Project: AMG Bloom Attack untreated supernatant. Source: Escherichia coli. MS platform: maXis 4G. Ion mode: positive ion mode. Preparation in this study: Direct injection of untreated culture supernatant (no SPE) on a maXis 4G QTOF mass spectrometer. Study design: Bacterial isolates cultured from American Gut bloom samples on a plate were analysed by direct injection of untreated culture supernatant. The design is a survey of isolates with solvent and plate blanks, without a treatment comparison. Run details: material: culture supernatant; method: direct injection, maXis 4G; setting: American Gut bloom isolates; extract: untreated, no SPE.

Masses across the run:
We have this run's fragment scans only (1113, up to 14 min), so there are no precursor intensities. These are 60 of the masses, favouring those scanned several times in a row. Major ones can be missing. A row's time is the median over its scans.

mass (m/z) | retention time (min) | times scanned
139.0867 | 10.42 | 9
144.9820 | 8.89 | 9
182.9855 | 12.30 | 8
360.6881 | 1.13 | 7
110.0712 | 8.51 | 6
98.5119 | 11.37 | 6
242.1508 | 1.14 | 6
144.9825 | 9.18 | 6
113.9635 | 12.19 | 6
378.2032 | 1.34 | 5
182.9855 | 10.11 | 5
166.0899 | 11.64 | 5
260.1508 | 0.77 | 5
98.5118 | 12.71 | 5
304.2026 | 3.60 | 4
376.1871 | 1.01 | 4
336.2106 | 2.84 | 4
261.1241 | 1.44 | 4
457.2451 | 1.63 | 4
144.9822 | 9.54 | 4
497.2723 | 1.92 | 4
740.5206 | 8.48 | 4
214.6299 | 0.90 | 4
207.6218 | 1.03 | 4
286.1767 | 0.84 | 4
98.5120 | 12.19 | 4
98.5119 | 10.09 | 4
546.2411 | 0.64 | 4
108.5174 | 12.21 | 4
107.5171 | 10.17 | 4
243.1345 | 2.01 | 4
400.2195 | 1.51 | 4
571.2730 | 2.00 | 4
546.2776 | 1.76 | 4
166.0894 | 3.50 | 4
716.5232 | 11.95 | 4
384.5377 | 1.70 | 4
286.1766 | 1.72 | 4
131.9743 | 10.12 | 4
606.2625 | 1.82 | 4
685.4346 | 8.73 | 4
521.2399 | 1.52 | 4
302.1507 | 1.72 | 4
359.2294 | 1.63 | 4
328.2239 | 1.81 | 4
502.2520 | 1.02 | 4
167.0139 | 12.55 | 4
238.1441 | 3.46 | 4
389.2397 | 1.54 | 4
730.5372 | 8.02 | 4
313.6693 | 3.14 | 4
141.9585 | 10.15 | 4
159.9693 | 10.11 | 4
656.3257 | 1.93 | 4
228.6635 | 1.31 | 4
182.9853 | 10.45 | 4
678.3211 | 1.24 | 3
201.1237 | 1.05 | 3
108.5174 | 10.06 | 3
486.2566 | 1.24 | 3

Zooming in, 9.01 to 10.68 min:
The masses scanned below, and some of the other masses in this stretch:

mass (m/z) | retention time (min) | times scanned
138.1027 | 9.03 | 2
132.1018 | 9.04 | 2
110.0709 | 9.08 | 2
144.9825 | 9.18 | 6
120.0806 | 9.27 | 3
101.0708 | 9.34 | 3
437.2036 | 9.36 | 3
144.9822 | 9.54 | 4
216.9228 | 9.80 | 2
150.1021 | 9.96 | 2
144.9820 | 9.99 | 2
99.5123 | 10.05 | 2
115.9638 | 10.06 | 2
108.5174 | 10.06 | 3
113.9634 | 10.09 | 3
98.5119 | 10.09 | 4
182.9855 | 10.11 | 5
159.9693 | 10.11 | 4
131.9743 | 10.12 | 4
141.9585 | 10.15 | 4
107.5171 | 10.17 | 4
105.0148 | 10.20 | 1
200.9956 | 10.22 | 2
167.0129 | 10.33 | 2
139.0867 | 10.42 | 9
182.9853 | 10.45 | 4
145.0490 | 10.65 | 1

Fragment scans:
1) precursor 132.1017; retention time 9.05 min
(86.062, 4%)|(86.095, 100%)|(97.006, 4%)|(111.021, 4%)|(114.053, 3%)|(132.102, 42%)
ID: Tentatively Leucine, CC(C)CC(N)C(=O)O or a related isomer (C6H13NO2, [M+H]+). Likely class: Carboxylic acids and derivatives. This scan alone may not settle the call.
Peak formulas, by exact mass: 132.102 precursor; 86.095 C5H12N+

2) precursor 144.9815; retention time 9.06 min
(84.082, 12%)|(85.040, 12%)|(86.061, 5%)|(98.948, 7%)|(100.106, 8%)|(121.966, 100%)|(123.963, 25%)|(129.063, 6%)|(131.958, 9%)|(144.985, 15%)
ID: Reads as inorganic or metal-containing ion.

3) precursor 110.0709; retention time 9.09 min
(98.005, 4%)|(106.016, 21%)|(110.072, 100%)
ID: Composition C5H8N3+; not identified further. This scan alone may not settle the call.

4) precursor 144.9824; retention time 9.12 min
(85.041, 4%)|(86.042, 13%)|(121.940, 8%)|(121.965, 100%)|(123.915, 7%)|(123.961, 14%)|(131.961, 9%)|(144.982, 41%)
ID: Reads as inorganic or metal-containing ion.

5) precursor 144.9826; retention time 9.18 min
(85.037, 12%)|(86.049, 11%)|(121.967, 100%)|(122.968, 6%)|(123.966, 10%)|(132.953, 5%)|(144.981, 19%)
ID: Tentative composition C2H7ClO3P+. This scan alone may not settle the call. Much of the strong signal is not assigned to this ion.

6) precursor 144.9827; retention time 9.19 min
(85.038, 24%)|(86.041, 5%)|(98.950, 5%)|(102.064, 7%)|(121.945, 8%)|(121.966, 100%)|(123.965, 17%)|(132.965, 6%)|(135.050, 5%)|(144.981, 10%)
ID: Reads as inorganic or metal-containing ion.

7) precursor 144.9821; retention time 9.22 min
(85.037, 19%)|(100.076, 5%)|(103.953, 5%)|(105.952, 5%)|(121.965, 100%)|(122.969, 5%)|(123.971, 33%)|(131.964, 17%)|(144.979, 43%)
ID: Reads as inorganic or metal-containing ion.

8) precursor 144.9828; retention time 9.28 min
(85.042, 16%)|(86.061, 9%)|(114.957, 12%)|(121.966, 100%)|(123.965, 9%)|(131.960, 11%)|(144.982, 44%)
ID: Reads as inorganic or metal-containing ion.

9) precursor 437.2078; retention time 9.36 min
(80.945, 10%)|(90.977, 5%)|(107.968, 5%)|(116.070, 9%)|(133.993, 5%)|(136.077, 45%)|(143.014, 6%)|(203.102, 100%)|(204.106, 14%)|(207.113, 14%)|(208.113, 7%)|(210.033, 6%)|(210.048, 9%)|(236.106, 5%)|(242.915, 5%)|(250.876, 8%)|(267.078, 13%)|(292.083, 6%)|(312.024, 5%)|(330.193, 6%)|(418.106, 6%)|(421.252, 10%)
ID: Tentative composition C25H29N2O5+.
Peak formulas, by exact mass: 267.078 C15H11N2O3+; 236.106 C16H14NO+; 208.113 C15H14N+; 207.113 C11H15N2O2+; 203.102 C8H15N2O4+; 116.070 C5H10NO2+

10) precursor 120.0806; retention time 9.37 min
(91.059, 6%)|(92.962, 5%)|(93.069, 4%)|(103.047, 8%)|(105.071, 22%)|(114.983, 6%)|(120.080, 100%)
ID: Composition C8H10N+; not identified further. This scan alone may not settle the call.

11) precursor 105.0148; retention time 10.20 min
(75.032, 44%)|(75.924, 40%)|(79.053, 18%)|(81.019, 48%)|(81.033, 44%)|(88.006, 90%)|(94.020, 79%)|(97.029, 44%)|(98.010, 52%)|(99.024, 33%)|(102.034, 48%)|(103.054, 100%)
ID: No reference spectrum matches. No formula scored well.

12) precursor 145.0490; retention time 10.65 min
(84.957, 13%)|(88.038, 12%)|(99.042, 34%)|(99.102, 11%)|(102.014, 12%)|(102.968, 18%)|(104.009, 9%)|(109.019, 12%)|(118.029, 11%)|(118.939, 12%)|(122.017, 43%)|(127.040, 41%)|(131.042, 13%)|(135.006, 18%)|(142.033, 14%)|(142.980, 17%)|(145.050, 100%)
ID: Tentative composition C6H9O4+. Another ion of the same compound would help confirm this. Much of the strong signal is not assigned to this ion.

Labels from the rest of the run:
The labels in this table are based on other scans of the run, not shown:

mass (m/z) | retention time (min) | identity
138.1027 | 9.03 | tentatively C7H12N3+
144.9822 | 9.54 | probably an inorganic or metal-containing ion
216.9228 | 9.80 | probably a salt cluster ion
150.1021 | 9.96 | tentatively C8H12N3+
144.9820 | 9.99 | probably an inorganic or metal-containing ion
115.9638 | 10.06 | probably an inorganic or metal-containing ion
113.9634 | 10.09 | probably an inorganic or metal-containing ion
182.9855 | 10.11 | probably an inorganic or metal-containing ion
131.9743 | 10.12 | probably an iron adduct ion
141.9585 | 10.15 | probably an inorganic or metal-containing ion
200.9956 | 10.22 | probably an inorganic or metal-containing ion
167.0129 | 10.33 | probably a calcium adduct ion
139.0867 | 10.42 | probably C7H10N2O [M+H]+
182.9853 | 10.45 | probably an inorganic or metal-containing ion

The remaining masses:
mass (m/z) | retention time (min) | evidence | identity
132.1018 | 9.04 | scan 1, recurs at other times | tentatively Leucine or an isomer, C6H13NO2 [M+H]+ (perhaps background, or a peak's tail)
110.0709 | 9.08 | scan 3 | probably C5H8N3+
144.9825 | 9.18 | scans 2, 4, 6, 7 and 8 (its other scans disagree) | probably an inorganic or metal-containing ion
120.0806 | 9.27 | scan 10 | probably C8H10N+
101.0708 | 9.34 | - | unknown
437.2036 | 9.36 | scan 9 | tentatively C25H29N2O5+
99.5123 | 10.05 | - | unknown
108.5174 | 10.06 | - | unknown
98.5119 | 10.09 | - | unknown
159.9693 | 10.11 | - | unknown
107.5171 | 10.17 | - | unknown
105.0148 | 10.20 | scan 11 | unknown
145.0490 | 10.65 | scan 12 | tentatively C6H9O4+ (the spectrum may be mixed)